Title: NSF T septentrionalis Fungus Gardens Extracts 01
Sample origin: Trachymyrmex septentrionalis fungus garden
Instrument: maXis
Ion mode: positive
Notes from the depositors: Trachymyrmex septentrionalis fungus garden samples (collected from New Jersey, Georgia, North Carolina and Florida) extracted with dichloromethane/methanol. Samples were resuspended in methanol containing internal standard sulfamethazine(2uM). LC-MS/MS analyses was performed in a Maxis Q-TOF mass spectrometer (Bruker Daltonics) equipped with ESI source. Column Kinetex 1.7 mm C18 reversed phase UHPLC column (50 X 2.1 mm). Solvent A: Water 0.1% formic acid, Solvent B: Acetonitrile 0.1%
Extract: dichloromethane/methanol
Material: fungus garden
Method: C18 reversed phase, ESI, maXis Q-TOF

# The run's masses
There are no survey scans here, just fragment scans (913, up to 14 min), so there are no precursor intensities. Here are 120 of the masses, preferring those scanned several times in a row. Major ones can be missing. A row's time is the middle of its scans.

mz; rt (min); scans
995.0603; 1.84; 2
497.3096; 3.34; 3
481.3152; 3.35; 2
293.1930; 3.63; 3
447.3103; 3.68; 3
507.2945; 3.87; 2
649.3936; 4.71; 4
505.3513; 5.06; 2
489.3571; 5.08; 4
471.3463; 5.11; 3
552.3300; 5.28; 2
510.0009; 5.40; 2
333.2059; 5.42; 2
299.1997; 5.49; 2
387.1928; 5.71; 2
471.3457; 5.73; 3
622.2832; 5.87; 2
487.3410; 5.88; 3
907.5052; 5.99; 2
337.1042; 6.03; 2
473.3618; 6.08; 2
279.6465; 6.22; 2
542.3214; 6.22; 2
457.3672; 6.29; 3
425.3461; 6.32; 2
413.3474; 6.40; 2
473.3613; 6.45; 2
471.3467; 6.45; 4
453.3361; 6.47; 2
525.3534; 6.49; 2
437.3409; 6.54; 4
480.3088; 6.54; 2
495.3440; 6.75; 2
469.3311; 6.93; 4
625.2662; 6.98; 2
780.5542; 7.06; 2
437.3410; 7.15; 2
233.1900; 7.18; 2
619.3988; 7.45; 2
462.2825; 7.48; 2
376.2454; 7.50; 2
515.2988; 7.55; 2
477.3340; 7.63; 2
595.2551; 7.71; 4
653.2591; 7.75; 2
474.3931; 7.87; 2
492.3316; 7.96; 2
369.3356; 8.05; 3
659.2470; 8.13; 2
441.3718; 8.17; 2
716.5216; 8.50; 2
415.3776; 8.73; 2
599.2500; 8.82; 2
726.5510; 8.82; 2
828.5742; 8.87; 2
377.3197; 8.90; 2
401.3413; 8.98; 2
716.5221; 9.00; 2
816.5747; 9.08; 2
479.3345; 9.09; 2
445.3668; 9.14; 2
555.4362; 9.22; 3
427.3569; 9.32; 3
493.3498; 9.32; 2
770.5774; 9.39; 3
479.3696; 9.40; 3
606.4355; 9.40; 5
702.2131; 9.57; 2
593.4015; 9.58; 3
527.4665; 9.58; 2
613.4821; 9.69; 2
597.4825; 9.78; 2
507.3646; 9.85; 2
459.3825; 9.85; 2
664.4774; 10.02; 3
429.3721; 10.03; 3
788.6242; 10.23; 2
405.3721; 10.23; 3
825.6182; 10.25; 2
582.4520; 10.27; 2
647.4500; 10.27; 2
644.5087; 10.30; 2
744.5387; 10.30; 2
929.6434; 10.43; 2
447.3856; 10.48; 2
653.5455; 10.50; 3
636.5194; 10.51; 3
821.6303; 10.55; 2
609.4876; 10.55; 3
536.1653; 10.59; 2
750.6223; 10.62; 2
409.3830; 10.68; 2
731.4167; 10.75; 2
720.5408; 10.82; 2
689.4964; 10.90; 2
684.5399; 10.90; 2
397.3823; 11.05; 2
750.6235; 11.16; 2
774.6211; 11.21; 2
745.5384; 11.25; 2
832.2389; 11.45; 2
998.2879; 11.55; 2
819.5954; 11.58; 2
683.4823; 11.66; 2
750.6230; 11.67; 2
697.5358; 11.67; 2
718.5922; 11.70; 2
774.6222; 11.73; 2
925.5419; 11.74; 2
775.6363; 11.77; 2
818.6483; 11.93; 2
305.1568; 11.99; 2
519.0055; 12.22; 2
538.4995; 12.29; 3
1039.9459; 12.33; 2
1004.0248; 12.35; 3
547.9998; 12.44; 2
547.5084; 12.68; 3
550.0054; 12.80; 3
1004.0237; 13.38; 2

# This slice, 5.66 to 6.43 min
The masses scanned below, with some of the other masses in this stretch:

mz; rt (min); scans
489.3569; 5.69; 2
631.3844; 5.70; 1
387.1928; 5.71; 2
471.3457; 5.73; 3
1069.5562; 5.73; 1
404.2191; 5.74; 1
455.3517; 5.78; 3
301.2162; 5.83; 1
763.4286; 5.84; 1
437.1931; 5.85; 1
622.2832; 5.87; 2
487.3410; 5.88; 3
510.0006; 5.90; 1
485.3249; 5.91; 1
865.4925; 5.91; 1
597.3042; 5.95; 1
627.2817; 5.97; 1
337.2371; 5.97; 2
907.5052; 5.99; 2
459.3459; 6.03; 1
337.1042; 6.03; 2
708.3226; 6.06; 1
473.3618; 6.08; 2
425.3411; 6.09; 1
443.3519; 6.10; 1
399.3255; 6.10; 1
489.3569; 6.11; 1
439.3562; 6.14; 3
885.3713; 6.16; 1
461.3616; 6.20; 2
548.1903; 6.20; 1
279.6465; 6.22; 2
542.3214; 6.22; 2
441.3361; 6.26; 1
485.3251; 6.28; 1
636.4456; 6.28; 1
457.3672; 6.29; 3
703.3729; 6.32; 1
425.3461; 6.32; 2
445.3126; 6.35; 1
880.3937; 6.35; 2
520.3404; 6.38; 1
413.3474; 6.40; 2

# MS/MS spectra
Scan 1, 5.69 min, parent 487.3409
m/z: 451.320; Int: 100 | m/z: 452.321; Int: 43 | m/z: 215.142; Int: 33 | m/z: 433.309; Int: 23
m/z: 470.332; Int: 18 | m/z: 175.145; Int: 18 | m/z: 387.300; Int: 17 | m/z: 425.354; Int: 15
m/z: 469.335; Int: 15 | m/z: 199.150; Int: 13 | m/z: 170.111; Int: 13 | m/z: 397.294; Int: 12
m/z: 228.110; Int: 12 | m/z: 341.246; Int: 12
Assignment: Composition C30H47O5+; not identified further.

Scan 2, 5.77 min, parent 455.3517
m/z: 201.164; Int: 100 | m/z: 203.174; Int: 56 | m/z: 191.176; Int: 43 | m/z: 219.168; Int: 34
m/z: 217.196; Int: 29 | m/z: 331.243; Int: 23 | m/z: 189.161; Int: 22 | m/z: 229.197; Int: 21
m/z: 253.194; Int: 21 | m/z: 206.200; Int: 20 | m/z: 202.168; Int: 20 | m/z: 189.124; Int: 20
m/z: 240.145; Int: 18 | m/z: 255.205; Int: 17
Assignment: Composition C30H47O3+; not identified further. Some main peaks are unassigned, so the spectrum may be mixed.

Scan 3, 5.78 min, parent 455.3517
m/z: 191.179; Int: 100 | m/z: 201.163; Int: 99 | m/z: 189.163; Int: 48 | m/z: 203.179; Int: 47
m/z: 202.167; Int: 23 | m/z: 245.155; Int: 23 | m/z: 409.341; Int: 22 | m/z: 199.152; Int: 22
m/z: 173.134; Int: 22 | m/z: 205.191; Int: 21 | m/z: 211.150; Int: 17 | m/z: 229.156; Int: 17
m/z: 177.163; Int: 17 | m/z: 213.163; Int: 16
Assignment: Composition C30H47O3+; not identified further. (p = 1.00). Likely class: Prenol lipids.
Fragment ions:
177.163 C13H21+
189.163 C14H21+
191.179 C14H23+
201.163 C15H21+
203.179 C15H23+
213.163 C16H21+
Chance of each structure for C30H48O4 [M+H-H2O]+:
Echinocystic acid, CC1(C)CCC2(C(=O)O)C(O)CC3(C)C(=CCC4C5(C)CCC(O)C(C)(C)C5CCC43C)C2C1 (0.09)
Triptotriterpenic acid A, CC1(C(=O)O)CC(O)C2(C)CCC3(C)C(=CCC4C5(C)CCC(O)C(C)(C)C5CCC43C)C2C1 (0.07)
Pomolic acid, CC1CCC2(C(=O)O)CCC3(C)C(=CCC4C5(C)CCC(O)C(C)(C)C5CCC43C)C2C1(C)O (0.04)
not listed (0.80)

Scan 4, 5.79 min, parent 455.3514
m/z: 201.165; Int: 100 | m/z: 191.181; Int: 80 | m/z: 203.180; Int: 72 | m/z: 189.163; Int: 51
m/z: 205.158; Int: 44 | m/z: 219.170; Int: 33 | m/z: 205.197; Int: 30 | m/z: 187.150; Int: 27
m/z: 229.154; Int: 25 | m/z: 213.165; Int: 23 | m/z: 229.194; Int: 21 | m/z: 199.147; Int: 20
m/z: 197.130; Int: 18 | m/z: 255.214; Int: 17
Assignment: Composition C30H47O3+; not identified further.

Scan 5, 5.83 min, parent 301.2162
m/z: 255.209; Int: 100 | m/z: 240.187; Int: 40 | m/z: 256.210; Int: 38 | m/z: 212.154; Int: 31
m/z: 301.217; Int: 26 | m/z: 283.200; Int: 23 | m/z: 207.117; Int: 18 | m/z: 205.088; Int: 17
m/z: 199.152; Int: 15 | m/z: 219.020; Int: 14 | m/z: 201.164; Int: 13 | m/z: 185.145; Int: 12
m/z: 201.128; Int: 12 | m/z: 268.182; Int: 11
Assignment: Composition C20H29O2+; not identified further. A better scan would help confirm this.

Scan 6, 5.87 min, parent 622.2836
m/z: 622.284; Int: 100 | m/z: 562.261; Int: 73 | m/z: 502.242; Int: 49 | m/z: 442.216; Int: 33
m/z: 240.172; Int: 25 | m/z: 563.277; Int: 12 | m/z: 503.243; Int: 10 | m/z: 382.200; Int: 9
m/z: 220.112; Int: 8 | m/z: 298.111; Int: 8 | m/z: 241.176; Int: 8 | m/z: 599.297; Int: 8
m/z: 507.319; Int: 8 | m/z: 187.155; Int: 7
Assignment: Tentative composition C29H45NNaO12+. (p = 0.57).
Fragment ions:
220.112 C16H14N+
240.172 C15H23NNa+
562.261 C27H41NNaO10+ (loss of C2H4O2)
622.284 C29H45NNaO12+ (precursor)

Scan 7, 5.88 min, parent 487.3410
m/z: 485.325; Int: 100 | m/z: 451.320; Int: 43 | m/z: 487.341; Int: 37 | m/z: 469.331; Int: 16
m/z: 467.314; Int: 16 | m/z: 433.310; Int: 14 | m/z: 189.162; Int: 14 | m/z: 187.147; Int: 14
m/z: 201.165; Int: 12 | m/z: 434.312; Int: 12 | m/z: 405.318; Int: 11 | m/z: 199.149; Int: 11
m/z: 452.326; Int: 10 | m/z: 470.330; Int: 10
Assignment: Composition C30H47O5+; not identified further.

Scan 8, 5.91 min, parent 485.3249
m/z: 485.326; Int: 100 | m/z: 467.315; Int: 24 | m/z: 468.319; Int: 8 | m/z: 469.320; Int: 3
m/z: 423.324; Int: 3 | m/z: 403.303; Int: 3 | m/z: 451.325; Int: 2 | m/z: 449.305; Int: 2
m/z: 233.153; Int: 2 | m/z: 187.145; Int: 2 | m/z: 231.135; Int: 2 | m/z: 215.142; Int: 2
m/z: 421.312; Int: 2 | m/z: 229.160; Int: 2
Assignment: C30H45O5+; most likely C30H44O5 as [M+H]+. No structure assigned. (p = 0.71).
Fragment ions:
233.153 C15H21O2+
423.324 C29H43O2+ (loss of CH2O3)
449.305 C30H41O3+ (loss of 2 H2O)
467.315 C30H43O4+ (loss of H2O)
485.326 C30H45O5+ (precursor)

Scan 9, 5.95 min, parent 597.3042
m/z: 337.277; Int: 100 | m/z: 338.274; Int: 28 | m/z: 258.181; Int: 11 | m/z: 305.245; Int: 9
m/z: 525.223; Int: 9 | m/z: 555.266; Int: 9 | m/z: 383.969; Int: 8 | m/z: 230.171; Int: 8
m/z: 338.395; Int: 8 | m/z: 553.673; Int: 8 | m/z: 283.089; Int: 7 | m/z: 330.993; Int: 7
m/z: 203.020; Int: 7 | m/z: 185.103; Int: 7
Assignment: Tentative composition C27H50O12P+. A better scan would help confirm this.

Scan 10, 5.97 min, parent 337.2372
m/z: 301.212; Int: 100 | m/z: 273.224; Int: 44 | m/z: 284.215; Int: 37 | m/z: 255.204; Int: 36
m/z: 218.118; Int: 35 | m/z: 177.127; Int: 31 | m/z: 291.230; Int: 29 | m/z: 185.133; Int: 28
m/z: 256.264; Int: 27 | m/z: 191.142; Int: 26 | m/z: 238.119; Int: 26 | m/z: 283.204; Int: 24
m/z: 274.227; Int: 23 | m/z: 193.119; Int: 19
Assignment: Composition C20H33O4+; not identified further. Some main peaks are unassigned, so the spectrum may be mixed.

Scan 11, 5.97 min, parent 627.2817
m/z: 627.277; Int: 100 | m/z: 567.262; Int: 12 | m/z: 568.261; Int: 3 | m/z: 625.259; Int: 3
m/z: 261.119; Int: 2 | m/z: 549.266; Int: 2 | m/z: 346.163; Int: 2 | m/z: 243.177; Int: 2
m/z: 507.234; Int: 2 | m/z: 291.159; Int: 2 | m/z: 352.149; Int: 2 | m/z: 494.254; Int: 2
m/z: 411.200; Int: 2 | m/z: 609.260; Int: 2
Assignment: Tentative composition C35H39N4O7+. A better scan would help confirm this. (p = 0.78).
Fragment ions:
261.119 C9H17N4O5+
352.149 C16H22N3O6+
494.254 C29H36NO6+
507.234 C28H33N3O6+•
567.262 C33H35N4O5+ (loss of C2H4O2)
627.277 C35H39N4O7+ (precursor)
Chance of each structure for C35H38N4O7 [M+H]+:
CCC1c2cc3[nH]c4c(c3C)C(=O)C(O)(C(=O)OC)c4c3nc(cc4[nH]c(cc(n2)C1C)c(C(C)=O)c4C)C(C)C3CCC(=O)O (0.11)
not listed (0.89)

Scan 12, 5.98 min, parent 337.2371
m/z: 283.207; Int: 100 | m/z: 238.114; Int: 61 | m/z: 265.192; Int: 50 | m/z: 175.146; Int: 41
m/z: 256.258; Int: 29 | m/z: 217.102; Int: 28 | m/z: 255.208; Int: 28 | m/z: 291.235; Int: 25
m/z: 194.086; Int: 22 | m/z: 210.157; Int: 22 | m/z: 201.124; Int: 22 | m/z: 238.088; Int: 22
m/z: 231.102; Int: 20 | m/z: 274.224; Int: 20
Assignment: Tentative composition C20H33O4+. Some main peaks are unassigned, so the spectrum may be mixed.

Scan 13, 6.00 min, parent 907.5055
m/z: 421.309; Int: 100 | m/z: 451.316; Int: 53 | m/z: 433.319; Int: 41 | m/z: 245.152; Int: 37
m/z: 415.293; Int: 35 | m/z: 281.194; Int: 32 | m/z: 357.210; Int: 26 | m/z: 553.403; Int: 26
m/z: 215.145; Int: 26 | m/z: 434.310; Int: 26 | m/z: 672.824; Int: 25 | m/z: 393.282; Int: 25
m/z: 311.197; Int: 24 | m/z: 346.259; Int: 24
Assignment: Tentative composition C48H75O16+. A better scan would help confirm this.

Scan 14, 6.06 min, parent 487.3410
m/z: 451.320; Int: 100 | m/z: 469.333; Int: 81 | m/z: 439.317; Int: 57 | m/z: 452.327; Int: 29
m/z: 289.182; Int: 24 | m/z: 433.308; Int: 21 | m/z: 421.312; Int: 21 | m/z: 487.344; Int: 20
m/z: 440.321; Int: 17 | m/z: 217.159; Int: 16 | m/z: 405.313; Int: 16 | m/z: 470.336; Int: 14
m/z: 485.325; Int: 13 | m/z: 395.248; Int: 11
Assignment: Composition C30H47O5+; not identified further. (p = 1.00).
Fragment ions:
217.159 C15H21O+
405.313 C29H41O+
433.308 C30H41O2+ (loss of 3 H2O)
451.320 C30H43O3+ (loss of 2 H2O)
452.327 C30H44O3+•
469.333 C30H45O4+ (loss of H2O)
487.344 C30H47O5+ (precursor)

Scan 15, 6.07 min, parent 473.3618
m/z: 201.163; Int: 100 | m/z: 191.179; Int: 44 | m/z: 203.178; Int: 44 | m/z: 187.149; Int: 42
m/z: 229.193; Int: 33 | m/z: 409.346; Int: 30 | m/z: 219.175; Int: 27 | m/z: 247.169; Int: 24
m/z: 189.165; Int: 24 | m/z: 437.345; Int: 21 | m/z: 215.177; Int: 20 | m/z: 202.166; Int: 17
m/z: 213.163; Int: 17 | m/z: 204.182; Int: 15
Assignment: C30H49O4+; most likely C30H48O4 as [M+H]+. No structure assigned. (p = 0.96).
Fragment ions:
187.149 C14H19+
191.179 C14H23+
201.163 C15H21+
203.178 C15H23+
213.163 C16H21+
219.175 C15H23O+
247.169 C16H23O2+
409.346 C29H45O+ (loss of CH2O2 + H2O)

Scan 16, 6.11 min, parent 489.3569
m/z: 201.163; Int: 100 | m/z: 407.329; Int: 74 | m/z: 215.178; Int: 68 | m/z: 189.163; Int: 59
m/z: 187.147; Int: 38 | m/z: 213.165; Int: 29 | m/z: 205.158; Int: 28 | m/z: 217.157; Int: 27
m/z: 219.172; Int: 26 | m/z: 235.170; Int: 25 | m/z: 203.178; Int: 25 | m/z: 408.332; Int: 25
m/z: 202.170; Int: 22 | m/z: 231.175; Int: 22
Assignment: Composition C30H49O5+; not identified further. (p = 0.99). Likely class: Prenol lipids.
Fragment ions:
187.147 C14H19+
189.163 C14H21+
201.163 C15H21+
205.158 C14H21O+
215.178 C16H23+
231.175 C16H23O+
407.329 C29H43O+
Chance of each structure for C30H48O5 [M+H]+:
euscaphic acid, CC1CCC2(C(=O)O)CCC3(C)C(=CCC4C5(C)CC(O)C(O)C(C)(C)C5CCC43C)C2C1(C)O (0.09)
21beta-Hydroxyhederagenin, CC1(C)CC2C3=CCC4C5(C)CCC(O)C(C)(CO)C5CCC4(C)C3(C)CCC2(C(=O)O)CC1O (0.03)
not listed (0.88)

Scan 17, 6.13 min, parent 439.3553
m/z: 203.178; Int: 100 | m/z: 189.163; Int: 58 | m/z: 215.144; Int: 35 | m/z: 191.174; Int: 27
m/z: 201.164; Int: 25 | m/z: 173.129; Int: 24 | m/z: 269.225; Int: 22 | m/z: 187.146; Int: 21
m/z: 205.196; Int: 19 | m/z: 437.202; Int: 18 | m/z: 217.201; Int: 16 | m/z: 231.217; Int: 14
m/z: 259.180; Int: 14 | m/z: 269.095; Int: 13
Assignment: Tentative composition C30H47O2+. Some main peaks are unassigned, so the spectrum may be mixed.

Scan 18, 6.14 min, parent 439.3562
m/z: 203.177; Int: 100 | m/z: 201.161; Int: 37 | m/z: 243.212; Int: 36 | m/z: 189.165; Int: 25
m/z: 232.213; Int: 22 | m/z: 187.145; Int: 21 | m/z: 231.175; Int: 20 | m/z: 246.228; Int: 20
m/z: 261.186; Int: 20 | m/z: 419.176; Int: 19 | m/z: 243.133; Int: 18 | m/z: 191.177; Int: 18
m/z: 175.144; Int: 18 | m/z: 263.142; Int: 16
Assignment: Tentative composition C30H47O2+. Some main peaks are unassigned, so the spectrum may be mixed.

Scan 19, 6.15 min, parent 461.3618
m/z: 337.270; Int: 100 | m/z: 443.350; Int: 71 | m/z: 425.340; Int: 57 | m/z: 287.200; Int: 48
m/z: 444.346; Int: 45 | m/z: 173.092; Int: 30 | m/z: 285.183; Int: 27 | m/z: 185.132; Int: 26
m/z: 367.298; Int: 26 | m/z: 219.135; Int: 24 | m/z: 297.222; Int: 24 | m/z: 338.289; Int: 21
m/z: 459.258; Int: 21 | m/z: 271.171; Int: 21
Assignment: Tentative composition C29H49O4+. Some main peaks are unassigned, so the spectrum may be mixed.

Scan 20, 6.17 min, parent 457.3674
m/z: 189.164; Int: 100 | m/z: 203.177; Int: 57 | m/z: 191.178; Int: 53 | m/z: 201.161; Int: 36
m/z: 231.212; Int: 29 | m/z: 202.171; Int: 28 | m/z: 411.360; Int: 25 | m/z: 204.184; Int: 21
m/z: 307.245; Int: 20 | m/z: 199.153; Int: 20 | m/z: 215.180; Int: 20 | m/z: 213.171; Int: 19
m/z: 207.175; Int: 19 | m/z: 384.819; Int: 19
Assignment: C30H49O3+; most likely C30H48O3 as [M+H]+. No structure assigned.

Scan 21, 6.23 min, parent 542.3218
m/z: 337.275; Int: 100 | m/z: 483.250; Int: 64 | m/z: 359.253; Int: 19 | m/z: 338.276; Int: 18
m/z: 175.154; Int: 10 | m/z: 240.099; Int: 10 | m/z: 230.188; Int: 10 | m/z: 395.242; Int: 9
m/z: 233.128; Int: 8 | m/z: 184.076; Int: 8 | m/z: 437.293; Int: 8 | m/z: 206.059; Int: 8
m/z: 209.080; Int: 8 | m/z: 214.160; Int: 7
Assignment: C26H50NNaO7P+; most likely C26H50NO7P as [M+Na]+. No structure assigned. (p = 0.74).
Fragment ions:
184.076 C12H10NO+
230.188 C14H25NNa+
233.128 C9H23NaO3P+
337.275 C24H35N+•
483.250 C23H41NaO7P+ (loss of C3H9N)

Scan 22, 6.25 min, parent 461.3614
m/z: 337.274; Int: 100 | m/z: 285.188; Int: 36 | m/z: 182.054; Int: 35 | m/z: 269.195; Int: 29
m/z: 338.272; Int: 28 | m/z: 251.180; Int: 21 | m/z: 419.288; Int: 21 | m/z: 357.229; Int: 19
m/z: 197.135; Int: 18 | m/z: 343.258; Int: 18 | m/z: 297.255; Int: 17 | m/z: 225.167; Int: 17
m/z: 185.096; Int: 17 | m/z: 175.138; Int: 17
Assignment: Tentative composition C29H49O4+. Some main peaks are unassigned, so the spectrum may be mixed.

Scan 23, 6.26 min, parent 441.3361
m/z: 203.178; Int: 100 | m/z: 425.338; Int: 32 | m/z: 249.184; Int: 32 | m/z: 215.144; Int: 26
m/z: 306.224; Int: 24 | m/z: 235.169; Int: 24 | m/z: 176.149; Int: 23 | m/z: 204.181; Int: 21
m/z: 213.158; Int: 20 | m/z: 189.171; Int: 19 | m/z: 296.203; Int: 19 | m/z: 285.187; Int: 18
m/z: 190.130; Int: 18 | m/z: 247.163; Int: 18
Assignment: Composition C29H45O3+; not identified further. Some main peaks are unassigned, so the spectrum may be mixed.

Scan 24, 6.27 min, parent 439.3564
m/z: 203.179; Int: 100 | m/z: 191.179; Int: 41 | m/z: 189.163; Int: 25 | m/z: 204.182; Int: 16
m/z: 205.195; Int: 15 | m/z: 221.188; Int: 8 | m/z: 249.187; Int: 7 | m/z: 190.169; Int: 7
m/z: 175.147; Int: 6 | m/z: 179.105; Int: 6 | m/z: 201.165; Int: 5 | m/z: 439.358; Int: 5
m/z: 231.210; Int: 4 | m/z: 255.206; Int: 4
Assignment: Composition C30H47O2+; not identified further. (p = 1.00). Likely class: Prenol lipids.
Fragment ions:
175.147 C13H19+
189.163 C14H21+
191.179 C14H23+
201.165 C15H21+
203.179 C15H23+
205.195 C15H25+
231.210 C17H27+
439.358 C30H47O2+ (precursor)

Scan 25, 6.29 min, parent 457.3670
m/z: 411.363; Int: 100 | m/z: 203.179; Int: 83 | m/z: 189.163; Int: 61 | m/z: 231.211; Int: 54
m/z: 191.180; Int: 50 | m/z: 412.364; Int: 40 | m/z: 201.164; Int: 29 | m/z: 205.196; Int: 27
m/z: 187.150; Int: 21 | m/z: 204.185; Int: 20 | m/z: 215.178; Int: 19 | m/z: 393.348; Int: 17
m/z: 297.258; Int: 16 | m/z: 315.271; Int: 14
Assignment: Composition C30H49O3+; not identified further. (p = 1.00).
Fragment ions:
189.163 C14H21+
191.180 C14H23+
201.164 C15H21+
203.179 C15H23+
205.196 C15H25+
231.211 C17H27+
297.258 C22H33+
411.363 C29H47O+ (loss of CH2O2)

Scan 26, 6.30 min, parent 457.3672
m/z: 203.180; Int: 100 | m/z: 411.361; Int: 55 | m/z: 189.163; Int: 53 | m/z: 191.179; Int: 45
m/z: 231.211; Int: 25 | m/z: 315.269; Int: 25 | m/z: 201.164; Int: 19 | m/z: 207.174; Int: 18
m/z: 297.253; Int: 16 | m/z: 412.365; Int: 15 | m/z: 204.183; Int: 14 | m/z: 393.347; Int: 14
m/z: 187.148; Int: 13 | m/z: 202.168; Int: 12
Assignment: C30H49O3+; most likely C30H48O3 as [M+H]+. No structure assigned. (p = 0.94).
Fragment ions:
187.148 C14H19+
189.163 C14H21+
191.179 C14H23+
201.164 C15H21+
203.180 C15H23+
207.174 C14H23O+
231.211 C17H27+
315.269 C22H35O+
411.361 C29H47O+ (loss of CH2O2)

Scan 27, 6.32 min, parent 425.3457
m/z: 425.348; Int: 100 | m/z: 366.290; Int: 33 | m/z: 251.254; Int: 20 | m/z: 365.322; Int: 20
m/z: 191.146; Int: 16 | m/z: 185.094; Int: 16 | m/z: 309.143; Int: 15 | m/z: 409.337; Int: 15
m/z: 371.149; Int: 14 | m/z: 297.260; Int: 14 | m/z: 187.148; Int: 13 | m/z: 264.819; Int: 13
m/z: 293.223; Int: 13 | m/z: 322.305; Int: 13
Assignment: Unknown.

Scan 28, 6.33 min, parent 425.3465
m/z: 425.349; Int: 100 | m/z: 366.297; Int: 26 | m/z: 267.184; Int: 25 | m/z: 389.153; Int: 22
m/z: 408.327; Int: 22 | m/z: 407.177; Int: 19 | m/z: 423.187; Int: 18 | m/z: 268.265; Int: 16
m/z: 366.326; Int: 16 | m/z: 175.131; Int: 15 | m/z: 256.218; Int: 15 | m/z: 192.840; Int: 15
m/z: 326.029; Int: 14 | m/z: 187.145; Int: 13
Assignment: Tentative composition C23H45N4O3+. A better scan would help confirm this.

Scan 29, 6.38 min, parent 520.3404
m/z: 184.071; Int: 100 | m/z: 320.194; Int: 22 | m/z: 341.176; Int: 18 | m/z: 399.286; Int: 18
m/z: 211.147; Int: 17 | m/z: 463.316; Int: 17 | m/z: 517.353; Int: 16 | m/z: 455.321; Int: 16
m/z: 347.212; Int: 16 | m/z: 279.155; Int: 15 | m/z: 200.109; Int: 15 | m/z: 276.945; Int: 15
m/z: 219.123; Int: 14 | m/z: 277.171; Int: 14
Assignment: Tentative composition C26H51NO7P+.

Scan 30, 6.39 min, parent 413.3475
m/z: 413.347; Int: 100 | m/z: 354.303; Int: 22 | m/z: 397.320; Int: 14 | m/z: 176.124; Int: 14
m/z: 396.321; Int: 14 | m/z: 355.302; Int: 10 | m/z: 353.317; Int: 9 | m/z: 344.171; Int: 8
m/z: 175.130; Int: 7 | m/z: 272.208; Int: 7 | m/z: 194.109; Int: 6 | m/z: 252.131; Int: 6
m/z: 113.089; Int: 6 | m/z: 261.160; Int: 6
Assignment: Tentative composition C22H45N4O3+. A better scan would help confirm this.

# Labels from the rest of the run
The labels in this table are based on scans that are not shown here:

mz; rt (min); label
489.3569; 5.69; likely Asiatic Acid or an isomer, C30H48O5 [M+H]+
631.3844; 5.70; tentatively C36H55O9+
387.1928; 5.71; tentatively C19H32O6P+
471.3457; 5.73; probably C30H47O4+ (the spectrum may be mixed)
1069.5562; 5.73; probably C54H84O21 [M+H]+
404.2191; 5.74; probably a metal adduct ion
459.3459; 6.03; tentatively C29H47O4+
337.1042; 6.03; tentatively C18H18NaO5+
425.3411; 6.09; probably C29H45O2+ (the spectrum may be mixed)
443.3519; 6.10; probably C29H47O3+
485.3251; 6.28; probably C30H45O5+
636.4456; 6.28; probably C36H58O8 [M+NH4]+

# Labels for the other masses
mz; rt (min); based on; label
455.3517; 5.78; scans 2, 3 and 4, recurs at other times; probably C30H47O3+ (the spectrum may be mixed) (perhaps background, or a peak's tail)
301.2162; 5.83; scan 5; probably C20H29O2+
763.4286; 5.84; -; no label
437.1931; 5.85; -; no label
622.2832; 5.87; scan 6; tentatively C29H45NNaO12+
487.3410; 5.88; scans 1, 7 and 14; probably C30H47O5+
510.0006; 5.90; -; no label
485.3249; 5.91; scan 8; probably C30H44O5 [M+H]+
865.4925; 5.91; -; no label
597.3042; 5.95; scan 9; tentatively C27H50O12P+
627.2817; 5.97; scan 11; tentatively C35H39N4O7+
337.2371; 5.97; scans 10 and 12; probably C20H33O4+ (the spectrum may be mixed)
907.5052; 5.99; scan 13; tentatively C48H75O16+
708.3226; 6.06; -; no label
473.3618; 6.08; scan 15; probably C30H48O4 [M+H]+
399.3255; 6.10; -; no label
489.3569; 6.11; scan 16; C30H49O5+
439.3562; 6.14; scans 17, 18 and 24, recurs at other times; tentatively C30H47O2+ (the spectrum may be mixed) (perhaps background, or a peak's tail)
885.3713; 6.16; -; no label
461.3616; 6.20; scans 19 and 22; tentatively C29H49O4+ (the spectrum may be mixed)
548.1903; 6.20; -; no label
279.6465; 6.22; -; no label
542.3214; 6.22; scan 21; probably C26H50NO7P [M+Na]+
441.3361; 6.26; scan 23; probably C29H45O3+ (the spectrum may be mixed)
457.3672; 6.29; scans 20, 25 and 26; probably C30H48O3 [M+H]+
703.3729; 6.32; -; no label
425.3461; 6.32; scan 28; tentatively C23H45N4O3+
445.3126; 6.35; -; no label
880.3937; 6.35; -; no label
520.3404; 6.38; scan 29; tentatively C26H51NO7P+
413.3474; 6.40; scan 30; tentatively C22H45N4O3+